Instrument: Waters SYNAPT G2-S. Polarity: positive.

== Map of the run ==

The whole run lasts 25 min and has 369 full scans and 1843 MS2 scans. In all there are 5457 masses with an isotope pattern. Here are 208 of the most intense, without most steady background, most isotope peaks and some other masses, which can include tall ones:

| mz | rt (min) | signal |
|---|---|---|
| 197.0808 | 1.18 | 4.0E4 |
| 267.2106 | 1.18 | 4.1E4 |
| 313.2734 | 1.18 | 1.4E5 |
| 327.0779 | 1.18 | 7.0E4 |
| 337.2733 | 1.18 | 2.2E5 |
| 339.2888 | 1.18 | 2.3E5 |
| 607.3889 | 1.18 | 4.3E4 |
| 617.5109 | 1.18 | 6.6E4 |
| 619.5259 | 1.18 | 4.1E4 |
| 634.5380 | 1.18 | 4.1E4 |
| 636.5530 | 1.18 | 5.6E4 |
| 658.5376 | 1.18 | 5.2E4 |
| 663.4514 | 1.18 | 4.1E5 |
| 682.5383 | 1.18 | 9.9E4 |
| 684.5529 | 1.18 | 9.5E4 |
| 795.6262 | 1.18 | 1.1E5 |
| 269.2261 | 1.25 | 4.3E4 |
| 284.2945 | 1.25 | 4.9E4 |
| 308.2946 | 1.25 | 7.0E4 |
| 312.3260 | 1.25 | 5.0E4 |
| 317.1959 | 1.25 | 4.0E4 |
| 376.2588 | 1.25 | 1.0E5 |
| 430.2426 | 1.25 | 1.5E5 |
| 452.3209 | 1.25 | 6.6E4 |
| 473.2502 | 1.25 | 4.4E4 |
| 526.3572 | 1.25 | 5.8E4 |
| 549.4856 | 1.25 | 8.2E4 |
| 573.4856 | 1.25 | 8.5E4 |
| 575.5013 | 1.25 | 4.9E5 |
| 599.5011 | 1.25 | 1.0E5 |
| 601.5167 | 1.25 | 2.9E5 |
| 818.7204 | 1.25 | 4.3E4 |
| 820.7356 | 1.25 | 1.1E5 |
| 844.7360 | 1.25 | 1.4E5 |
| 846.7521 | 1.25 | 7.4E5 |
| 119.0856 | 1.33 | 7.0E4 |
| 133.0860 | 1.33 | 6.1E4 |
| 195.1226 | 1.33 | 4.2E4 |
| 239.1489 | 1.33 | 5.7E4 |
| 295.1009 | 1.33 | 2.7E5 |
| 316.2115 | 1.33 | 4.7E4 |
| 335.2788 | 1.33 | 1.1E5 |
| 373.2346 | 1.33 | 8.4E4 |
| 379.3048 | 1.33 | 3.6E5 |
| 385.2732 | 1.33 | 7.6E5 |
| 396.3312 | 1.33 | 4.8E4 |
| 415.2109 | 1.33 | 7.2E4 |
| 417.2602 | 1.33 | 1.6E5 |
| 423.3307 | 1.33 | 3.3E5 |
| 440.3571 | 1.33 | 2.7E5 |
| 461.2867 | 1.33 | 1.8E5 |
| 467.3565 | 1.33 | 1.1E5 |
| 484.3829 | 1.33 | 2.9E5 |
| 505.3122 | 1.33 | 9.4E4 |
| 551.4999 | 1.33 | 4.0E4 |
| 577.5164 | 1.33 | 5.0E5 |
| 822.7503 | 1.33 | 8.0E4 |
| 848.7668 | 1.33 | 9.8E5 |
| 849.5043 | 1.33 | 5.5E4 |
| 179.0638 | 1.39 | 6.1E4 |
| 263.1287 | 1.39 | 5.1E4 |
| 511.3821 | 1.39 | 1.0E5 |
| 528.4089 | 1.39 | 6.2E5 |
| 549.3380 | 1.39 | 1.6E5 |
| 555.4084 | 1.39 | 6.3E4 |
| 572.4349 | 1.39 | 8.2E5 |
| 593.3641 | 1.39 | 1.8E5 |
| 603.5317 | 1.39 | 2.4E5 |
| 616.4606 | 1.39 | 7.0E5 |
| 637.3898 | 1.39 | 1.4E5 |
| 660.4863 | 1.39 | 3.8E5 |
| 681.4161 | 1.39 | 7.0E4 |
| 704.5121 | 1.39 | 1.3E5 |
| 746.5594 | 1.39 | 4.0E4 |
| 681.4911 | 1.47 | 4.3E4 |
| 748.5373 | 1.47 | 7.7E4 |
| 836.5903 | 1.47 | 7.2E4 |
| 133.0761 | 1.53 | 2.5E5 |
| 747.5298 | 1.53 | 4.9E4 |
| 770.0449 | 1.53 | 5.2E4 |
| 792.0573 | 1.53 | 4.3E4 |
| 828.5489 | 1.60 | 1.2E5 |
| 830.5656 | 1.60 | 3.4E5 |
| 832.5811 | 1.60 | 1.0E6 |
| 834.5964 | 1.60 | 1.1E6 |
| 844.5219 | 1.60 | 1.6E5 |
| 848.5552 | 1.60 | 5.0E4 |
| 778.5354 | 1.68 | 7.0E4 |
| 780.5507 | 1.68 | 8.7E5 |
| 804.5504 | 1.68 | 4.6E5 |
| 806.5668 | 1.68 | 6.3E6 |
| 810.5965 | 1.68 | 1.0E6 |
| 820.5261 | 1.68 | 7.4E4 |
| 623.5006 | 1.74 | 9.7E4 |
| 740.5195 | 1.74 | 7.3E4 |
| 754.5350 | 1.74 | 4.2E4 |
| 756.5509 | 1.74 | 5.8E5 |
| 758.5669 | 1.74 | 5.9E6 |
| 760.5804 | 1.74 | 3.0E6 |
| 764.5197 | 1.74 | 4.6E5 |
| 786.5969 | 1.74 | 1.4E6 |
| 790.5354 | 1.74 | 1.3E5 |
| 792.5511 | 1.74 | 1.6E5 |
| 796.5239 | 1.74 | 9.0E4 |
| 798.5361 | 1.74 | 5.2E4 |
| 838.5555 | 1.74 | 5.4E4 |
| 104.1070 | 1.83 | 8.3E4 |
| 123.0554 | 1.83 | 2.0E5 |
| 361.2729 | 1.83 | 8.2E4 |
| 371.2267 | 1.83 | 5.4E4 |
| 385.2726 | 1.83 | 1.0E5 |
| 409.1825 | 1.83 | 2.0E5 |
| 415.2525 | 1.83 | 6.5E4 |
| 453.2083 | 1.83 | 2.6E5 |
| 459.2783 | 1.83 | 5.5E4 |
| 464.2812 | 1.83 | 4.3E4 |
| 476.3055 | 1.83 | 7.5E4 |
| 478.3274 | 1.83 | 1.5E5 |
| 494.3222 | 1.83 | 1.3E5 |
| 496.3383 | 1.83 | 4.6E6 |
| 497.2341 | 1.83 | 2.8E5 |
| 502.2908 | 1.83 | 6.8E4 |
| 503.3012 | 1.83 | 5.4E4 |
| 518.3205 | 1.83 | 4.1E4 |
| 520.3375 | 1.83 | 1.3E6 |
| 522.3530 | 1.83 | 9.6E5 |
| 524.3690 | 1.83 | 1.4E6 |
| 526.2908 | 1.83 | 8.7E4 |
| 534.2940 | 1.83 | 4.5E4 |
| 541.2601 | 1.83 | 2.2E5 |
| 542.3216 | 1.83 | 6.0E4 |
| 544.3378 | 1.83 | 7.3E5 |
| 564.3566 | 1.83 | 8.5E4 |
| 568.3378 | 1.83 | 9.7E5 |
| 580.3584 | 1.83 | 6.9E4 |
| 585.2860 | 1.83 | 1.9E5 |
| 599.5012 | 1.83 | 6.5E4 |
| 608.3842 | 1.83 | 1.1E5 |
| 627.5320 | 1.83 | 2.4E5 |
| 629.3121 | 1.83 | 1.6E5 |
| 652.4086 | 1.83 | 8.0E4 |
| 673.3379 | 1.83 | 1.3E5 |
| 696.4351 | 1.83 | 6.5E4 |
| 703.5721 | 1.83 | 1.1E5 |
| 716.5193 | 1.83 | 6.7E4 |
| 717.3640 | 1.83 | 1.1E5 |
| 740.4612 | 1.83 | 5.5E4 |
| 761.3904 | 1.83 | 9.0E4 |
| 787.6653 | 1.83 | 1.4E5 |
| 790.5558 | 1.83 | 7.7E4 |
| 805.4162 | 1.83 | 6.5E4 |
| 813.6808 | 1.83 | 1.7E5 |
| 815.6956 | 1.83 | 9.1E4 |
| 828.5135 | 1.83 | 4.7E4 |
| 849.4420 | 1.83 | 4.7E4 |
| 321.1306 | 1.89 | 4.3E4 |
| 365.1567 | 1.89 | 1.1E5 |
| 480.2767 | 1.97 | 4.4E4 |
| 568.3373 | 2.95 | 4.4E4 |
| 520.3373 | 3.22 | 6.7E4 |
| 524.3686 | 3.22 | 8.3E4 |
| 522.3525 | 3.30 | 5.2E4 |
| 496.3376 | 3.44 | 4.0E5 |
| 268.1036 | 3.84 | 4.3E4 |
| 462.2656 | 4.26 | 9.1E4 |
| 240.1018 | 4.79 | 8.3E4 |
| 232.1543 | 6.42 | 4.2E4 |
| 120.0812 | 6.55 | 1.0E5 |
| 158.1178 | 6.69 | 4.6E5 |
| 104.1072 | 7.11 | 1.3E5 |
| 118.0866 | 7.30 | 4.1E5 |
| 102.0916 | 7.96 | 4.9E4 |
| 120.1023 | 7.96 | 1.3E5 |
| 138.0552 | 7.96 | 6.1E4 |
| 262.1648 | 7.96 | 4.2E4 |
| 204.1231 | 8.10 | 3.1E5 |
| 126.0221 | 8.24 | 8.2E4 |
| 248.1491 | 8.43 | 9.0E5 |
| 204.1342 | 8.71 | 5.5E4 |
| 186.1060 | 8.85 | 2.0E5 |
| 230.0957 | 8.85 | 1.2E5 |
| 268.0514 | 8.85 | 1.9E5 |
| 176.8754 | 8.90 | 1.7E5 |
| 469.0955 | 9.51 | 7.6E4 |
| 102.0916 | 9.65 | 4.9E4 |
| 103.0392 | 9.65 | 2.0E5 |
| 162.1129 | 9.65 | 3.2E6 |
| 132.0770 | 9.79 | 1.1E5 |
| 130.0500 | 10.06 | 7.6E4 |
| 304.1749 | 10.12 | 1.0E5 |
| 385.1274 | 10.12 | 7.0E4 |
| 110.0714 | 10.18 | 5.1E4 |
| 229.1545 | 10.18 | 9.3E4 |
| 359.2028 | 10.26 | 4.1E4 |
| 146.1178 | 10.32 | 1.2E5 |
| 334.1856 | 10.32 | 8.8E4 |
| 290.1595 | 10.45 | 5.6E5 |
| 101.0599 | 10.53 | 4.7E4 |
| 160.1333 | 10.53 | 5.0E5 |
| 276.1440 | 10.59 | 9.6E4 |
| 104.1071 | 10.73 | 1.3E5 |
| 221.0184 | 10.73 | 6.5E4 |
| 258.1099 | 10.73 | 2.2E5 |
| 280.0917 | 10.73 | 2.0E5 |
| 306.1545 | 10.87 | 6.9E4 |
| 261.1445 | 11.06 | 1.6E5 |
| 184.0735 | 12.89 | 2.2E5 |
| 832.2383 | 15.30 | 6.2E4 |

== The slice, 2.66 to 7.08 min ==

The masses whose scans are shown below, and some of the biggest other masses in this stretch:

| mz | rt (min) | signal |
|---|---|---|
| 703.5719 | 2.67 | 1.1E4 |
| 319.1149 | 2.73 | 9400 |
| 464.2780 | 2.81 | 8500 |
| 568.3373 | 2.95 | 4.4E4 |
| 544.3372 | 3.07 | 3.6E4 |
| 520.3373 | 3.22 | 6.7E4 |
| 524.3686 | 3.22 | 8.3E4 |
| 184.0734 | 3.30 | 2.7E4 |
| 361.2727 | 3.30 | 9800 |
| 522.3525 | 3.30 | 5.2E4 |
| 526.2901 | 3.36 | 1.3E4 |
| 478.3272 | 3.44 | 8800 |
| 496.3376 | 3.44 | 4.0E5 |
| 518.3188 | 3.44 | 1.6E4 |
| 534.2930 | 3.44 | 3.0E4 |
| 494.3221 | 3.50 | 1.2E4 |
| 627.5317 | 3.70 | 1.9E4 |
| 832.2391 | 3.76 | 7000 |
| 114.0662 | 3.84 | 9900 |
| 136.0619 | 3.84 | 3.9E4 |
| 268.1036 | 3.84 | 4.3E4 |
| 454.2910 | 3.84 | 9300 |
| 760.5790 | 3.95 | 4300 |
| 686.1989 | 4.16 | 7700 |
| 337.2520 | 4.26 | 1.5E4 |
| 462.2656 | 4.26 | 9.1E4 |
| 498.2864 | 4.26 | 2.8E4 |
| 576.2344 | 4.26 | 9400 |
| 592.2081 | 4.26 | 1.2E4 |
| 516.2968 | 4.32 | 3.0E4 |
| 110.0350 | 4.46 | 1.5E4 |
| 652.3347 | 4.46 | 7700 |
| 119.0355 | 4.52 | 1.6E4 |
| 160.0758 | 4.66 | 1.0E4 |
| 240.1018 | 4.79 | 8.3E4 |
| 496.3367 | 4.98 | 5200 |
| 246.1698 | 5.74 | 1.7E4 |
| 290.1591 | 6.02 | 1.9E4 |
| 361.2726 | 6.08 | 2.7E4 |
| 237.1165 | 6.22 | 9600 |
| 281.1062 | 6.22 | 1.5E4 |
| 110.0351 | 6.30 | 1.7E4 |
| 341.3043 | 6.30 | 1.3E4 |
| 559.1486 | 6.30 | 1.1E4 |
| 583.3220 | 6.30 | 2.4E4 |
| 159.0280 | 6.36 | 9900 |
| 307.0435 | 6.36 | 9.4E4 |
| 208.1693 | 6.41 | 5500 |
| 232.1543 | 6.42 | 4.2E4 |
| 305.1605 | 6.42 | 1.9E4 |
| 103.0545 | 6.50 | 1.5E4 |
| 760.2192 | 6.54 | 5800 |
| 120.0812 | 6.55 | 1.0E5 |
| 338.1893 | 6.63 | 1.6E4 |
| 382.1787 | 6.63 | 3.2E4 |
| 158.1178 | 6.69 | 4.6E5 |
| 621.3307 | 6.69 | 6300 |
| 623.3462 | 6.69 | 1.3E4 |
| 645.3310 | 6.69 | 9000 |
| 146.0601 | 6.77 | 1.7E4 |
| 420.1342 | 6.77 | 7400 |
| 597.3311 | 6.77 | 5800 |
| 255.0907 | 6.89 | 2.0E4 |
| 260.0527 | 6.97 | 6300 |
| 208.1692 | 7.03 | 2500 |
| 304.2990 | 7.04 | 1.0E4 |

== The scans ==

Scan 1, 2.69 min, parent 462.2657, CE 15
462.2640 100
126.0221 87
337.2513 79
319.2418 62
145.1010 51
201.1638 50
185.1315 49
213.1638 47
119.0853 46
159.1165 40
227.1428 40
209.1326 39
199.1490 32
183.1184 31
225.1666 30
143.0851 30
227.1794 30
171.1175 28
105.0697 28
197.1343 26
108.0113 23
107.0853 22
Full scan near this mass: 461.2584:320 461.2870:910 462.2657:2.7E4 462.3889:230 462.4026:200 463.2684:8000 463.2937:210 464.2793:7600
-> Small ions: 171.1175 C13H15+, 159.1165 C12H15+, 145.1010 C11H13+, 119.0853 C9H11+, 107.0853 C8H11+, 105.0697 C8H9+.

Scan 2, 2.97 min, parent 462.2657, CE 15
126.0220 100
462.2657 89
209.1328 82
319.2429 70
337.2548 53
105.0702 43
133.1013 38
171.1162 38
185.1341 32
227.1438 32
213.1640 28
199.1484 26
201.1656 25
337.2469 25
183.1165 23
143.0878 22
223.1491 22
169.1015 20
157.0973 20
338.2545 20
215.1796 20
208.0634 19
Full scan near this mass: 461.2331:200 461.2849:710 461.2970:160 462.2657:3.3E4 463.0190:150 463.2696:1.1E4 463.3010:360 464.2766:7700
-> Best ion formula, uncertain: C26H40NO4S+.
Peak formulas, by exact mass:
- 105.0702 C8H9+
- 126.0220 C2H8NO3S+
- 133.1013 C10H13+
- 169.1015 C13H13+
- 171.1162 C13H15+
- 183.1165 C14H15+
- 199.1484 C15H19+
- 208.0634 C7H14NO4S+
- 209.1328 C16H17+
- 213.1640 C16H21+
- 215.1796 C16H23+
- 223.1491 C17H19+
- 227.1438 C16H19O+
- 319.2429 C24H31+
- 462.2657 precursor

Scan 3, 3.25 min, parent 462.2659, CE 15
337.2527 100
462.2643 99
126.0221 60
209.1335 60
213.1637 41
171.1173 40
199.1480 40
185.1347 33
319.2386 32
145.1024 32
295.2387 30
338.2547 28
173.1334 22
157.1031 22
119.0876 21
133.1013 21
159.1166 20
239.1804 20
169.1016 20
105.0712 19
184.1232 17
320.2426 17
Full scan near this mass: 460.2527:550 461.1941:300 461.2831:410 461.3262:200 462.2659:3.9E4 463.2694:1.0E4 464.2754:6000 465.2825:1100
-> Small ions: 173.1334 C13H17+, 171.1173 C13H15+, 169.1016 C13H13+, 159.1166 C12H15+, 133.1013 C10H13+.

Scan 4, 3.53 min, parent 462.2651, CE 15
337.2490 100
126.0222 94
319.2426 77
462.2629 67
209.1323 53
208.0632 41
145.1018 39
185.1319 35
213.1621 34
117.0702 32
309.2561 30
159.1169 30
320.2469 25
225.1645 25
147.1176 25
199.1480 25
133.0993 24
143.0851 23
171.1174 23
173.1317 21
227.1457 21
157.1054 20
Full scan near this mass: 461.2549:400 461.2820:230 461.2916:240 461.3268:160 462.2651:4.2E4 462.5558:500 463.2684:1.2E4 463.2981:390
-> Best ion formula, uncertain: C26H40NO4S+.
Peak formulas, by exact mass:
- 117.0702 C9H9+
- 126.0222 C2H8NO3S+
- 143.0851 C11H11+
- 145.1018 C11H13+
- 147.1176 C11H15+
- 157.1054 C9H17S+
- 159.1169 C12H15+
- 171.1174 C13H15+
- 185.1319 C14H17+
- 199.1480 C15H19+
- 208.0632 C7H14NO4S+
- 209.1323 C16H17+
- 225.1645 C17H21+
- 319.2426 C24H31+
- 462.2629 precursor

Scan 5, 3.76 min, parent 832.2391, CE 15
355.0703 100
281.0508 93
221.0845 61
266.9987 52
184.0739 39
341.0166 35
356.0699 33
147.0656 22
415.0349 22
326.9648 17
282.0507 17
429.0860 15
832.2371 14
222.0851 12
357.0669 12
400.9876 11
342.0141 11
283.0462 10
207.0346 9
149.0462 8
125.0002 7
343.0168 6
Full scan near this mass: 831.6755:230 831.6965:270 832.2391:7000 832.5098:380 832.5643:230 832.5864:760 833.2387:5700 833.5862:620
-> Small ions: 149.0462 C6H5N4O+, 147.0656 C6H11O4+.

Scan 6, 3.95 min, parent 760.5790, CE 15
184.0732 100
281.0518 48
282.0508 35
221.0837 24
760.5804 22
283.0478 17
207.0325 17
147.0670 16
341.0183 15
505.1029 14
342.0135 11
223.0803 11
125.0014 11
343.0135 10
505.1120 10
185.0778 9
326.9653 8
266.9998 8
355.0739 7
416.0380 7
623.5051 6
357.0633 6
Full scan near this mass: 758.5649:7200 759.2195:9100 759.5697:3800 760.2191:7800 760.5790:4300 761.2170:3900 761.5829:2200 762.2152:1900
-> The ion is C42H83NO8P+. A better scan would help confirm this. The spectrum may be mixed.

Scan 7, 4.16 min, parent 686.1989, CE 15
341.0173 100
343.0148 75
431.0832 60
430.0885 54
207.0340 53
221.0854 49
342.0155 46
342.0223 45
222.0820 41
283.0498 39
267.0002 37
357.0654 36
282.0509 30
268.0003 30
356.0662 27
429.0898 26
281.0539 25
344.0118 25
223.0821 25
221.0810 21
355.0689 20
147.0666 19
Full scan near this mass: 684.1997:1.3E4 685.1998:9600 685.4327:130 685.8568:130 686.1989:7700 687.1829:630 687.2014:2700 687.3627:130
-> Small ions: 147.0666 C7H7N4+.

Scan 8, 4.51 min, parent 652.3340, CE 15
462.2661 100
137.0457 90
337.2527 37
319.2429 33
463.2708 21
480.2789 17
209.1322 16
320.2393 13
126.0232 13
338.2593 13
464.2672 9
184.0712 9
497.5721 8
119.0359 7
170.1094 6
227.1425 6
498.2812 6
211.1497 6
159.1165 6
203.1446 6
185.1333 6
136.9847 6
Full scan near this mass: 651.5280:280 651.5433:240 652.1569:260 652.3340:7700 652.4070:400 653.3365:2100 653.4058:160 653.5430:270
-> Small ions: 159.1165 C12H15+, 137.0457 C5H5N4O+.

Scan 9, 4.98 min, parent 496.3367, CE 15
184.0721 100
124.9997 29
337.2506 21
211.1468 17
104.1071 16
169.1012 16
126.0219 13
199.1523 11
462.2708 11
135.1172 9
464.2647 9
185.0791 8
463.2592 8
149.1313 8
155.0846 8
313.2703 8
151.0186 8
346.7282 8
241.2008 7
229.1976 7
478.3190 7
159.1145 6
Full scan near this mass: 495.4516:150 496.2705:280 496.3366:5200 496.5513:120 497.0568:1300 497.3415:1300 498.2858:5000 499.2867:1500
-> The ion is C24H51NO7P+. A better scan would help confirm this.

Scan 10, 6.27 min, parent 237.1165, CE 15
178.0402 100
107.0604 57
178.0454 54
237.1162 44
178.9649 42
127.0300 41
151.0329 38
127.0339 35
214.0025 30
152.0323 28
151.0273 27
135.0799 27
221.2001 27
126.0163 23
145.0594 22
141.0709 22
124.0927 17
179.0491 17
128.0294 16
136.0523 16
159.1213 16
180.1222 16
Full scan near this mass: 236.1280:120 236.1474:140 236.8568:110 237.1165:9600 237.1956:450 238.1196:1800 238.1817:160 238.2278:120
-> Mass differences fit C3H9N to 178.0454. Small ions: 107.0604 C6H7N2+.

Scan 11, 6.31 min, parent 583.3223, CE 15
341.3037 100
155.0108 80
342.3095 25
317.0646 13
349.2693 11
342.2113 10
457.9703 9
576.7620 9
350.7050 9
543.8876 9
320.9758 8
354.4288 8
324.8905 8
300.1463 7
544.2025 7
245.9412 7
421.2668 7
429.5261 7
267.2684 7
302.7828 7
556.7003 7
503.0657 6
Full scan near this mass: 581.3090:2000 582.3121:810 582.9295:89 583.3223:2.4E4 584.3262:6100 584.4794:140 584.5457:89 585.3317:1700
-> Best ion formula, uncertain: C27H52O11P+.

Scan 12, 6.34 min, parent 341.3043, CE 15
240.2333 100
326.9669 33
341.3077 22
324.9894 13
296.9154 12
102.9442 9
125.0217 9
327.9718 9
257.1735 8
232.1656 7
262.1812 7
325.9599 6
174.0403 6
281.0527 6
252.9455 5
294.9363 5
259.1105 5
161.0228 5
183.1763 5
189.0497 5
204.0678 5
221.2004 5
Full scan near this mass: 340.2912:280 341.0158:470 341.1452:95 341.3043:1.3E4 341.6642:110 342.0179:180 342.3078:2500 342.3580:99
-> Best ion formula, uncertain: C21H41O3+. Possibly formed in the source. Much of the strong signal is not assigned to this ion.

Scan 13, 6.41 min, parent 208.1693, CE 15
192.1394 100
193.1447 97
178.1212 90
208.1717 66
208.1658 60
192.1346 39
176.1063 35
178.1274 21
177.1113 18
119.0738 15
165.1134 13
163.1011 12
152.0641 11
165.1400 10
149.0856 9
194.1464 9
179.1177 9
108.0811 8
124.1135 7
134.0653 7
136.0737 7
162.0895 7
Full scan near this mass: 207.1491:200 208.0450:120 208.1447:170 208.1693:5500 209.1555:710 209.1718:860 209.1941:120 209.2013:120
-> Best ion formula, uncertain: C13H22NO+. A better scan would help confirm this.

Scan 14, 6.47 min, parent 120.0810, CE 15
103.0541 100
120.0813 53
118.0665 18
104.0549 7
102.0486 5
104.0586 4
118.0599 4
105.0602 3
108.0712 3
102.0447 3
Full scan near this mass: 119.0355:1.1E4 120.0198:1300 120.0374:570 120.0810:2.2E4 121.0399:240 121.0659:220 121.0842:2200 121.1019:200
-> Mass differences fit NH3 to 103.0541. Small ions: 103.0541 C8H7+.

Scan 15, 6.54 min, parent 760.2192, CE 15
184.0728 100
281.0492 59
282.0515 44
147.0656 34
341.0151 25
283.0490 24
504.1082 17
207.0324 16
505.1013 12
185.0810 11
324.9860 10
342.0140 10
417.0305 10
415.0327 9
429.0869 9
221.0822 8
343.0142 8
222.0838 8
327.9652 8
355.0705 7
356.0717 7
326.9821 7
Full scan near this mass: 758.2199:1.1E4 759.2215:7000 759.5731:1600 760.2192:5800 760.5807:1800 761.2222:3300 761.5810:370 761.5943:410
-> Likely siloxane background ion. A better scan would help confirm this.

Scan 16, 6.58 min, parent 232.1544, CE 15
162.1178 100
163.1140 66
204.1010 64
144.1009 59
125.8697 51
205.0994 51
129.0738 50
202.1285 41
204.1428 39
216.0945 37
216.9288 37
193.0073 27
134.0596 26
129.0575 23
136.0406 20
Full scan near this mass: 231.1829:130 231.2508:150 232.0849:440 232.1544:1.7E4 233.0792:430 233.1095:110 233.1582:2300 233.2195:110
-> Best ion formula, uncertain: C11H22NO4+. A better scan would help confirm this. Much of the strong signal is not assigned to this ion.

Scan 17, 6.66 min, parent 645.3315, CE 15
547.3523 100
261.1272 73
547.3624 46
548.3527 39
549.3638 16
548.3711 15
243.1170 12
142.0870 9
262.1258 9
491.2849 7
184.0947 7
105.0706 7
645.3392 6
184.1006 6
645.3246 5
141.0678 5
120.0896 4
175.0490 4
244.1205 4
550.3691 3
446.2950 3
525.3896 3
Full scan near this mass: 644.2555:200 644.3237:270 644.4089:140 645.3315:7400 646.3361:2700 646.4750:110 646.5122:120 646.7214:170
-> Ion C31H54N2O8PS+, likely [M+H]+ of C31H53N2O8PS; structure open.
Peak formulas, by exact mass:
- 105.0706 C8H9+
- 141.0678 C4H14O3P+
- 142.0870 C7H12NO2+
- 262.1258 C15H20NOS+
- 547.3523 C27H52N2O7P+ loss of C4H2OS
- 645.3392 precursor
Candidates for C31H53N2O8PS [M+H]+, with the chance of each:
- CCCCCC=CCC=CCC=CCC=CCCCC(=O)SCCNC(=O)CCNC(=O)C(O)C(C)(C)COP(=O)(O)O 0.52
- other 0.48

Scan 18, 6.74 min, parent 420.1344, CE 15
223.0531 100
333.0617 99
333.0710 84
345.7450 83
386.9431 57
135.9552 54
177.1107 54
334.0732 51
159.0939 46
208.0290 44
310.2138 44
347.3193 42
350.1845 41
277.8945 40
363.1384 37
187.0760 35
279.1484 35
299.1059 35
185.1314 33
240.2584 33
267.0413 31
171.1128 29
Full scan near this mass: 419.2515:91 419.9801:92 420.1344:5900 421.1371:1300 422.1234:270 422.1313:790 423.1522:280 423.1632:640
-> Small ions: 171.1128 C8H15N2O2+.

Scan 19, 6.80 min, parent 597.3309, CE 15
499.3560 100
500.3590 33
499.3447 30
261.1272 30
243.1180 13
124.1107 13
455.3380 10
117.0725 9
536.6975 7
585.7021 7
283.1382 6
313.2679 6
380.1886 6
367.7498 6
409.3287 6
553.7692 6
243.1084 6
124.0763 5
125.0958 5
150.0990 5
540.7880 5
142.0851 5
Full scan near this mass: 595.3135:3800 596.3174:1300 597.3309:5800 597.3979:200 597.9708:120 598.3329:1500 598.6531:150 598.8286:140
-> Likely hexadecanoyl-4'-phosphopantetheine, CCCCCCCCCCCCCCCC(=O)SCCNC(=O)CCNC(=O)C(O)C(C)(C)COP(=O)(O)O or a close isomer (C27H53N2O8PS, [M+H]+).
Peak formulas, by exact mass:
- 117.0725 C6H13S+
- 124.0763 C7H10NO+
- 125.0958 C8H13O+
- 313.2679 C18H37N2S+
- 499.3560 C27H51N2O4S+ loss of H3PO4

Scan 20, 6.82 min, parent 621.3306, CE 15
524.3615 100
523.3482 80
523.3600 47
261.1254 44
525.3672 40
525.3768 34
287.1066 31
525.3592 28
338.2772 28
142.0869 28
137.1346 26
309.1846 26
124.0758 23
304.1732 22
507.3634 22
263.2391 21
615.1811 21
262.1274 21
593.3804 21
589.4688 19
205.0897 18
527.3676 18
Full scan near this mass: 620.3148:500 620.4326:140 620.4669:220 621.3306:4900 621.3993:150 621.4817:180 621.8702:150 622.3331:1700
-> Small ions: 142.0869 C7H12NO2+, 124.0758 C7H10NO+.

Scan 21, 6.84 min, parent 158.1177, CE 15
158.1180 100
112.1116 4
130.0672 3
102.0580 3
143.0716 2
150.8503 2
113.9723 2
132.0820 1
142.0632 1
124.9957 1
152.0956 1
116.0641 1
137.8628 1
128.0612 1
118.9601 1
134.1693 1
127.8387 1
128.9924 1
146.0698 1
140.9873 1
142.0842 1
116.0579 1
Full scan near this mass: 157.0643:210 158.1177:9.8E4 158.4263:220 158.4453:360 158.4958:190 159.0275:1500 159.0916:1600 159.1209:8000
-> Best ion formula, uncertain: C8H16NO2+. A better scan would help confirm this.

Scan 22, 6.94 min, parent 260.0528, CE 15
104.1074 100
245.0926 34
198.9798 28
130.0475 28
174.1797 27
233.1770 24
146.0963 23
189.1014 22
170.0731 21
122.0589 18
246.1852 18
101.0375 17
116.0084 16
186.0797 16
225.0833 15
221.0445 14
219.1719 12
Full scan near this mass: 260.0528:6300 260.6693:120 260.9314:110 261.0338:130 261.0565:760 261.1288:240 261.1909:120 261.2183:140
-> Small ions: 104.1074 C5H14NO+. Commonly read as 104.1074 (choline), though other structures fit.

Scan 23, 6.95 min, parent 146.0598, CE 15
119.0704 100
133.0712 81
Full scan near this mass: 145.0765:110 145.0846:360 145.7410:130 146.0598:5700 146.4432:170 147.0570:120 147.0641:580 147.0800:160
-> Best ion formula, uncertain: C9H8NO+. Possibly formed in the source. Much of the strong signal is not assigned to this ion.

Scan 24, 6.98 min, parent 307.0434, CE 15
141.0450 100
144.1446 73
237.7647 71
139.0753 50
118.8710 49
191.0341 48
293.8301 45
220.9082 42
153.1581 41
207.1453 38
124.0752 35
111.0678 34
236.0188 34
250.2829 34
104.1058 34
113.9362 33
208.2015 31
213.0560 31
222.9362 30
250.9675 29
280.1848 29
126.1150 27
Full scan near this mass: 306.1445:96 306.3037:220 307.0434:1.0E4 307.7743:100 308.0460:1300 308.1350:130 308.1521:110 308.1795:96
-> Best ion formula, uncertain: C14H11O8+. Much of the strong signal is not assigned to this ion.

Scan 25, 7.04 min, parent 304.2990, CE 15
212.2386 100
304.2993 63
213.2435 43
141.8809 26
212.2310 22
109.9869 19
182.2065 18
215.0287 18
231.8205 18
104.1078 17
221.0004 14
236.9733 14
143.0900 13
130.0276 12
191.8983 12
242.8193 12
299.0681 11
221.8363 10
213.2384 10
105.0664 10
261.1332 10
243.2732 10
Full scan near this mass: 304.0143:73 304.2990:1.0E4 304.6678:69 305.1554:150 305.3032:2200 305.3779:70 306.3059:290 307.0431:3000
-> Mass differences fit C3H9NO2 to 213.2384.

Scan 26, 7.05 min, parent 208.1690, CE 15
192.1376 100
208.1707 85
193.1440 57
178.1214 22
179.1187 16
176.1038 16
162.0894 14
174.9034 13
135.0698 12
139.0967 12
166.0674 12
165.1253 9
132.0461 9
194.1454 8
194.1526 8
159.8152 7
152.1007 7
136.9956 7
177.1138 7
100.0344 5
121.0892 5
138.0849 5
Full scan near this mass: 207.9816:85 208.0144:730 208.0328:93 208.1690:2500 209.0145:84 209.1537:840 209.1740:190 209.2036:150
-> Best ion formula, uncertain: C13H22NO+. A better scan would help confirm this.

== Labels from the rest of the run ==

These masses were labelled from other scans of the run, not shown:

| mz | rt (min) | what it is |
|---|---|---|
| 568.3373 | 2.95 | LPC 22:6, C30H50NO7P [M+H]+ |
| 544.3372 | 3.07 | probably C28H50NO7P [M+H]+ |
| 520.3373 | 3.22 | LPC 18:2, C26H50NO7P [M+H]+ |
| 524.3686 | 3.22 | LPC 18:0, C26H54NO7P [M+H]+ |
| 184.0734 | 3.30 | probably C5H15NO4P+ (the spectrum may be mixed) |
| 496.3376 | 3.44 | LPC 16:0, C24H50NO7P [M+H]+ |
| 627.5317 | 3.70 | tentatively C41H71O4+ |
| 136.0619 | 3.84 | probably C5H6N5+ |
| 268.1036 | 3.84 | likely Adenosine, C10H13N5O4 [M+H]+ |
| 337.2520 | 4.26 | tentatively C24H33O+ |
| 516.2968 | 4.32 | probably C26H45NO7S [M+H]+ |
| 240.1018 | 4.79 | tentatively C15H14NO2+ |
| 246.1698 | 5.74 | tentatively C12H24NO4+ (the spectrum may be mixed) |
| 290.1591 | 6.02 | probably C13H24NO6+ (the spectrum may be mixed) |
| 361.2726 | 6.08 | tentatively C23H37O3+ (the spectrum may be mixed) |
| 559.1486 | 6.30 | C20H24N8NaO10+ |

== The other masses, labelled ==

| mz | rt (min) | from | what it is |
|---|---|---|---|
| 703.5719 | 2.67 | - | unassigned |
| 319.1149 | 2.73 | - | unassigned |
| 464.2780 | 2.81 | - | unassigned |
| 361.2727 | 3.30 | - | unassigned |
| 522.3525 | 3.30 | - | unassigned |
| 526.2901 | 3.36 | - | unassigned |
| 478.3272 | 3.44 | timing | probably [M+H-H2O]+ of the molecule that gives 496.3376 (LPC 16:0) |
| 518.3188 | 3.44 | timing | probably [M+Na]+ of the molecule that gives 496.3376 (LPC 16:0) |
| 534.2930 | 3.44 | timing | probably [M+K]+ of the molecule that gives 496.3376 (LPC 16:0) |
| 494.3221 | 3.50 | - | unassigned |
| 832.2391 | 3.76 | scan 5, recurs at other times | unassigned (perhaps background, or a peak's tail) |
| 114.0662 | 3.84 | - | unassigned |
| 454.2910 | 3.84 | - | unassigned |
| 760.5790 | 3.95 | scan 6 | probably C42H83NO8P+ (the spectrum may be mixed) |
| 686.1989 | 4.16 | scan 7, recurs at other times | unassigned (perhaps background, or a peak's tail) |
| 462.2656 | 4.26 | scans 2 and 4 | tentatively C26H40NO4S+ |
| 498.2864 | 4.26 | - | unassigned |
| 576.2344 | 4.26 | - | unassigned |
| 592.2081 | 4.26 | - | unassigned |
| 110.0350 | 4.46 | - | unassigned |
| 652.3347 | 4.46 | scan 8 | unassigned |
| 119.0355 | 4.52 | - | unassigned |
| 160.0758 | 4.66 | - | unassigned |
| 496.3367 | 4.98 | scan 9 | probably C24H51NO7P+ |
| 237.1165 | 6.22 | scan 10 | unassigned |
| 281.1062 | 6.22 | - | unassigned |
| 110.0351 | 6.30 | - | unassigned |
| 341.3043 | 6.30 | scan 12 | tentatively C21H41O3+ (the spectrum may be mixed) |
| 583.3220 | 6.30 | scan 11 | tentatively C27H52O11P+ |
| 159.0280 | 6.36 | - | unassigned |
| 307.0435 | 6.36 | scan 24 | tentatively C14H11O8+ (the spectrum may be mixed) |
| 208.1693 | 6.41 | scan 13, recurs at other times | tentatively C13H22NO+ (perhaps background, or a peak's tail) |
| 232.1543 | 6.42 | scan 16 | tentatively C11H22NO4+ (the spectrum may be mixed) |
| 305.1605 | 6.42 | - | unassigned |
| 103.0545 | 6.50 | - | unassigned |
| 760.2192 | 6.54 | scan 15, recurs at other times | probably a siloxane background ion (perhaps background, or a peak's tail) |
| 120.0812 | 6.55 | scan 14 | unassigned |
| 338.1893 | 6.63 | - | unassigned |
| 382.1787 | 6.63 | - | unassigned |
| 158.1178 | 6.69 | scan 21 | tentatively C8H16NO2+ |
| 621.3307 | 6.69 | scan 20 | unassigned |
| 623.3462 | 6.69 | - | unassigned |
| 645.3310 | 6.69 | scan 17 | probably C31H53N2O8PS [M+H]+ |
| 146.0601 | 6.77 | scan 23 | tentatively C9H8NO+ (the spectrum may be mixed) |
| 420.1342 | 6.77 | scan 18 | unassigned |
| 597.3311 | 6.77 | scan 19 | likely hexadecanoyl-4'-phosphopantetheine or an isomer, C27H53N2O8PS [M+H]+ |
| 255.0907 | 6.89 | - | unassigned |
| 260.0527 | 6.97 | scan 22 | unassigned |
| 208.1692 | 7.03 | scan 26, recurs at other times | tentatively C13H22NO+ (perhaps background, or a peak's tail) |
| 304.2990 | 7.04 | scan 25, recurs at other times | unassigned (perhaps background, or a peak's tail) |

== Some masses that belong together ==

- At 3.44 min, 4 masses probably come from one molecule, LPC 16:0 (C24H50NO7P): 496.3376 [M+H]+, 518.3188 [M+Na]+, 534.2930 [M+K]+ and 478.3272 [M+H-H2O]+.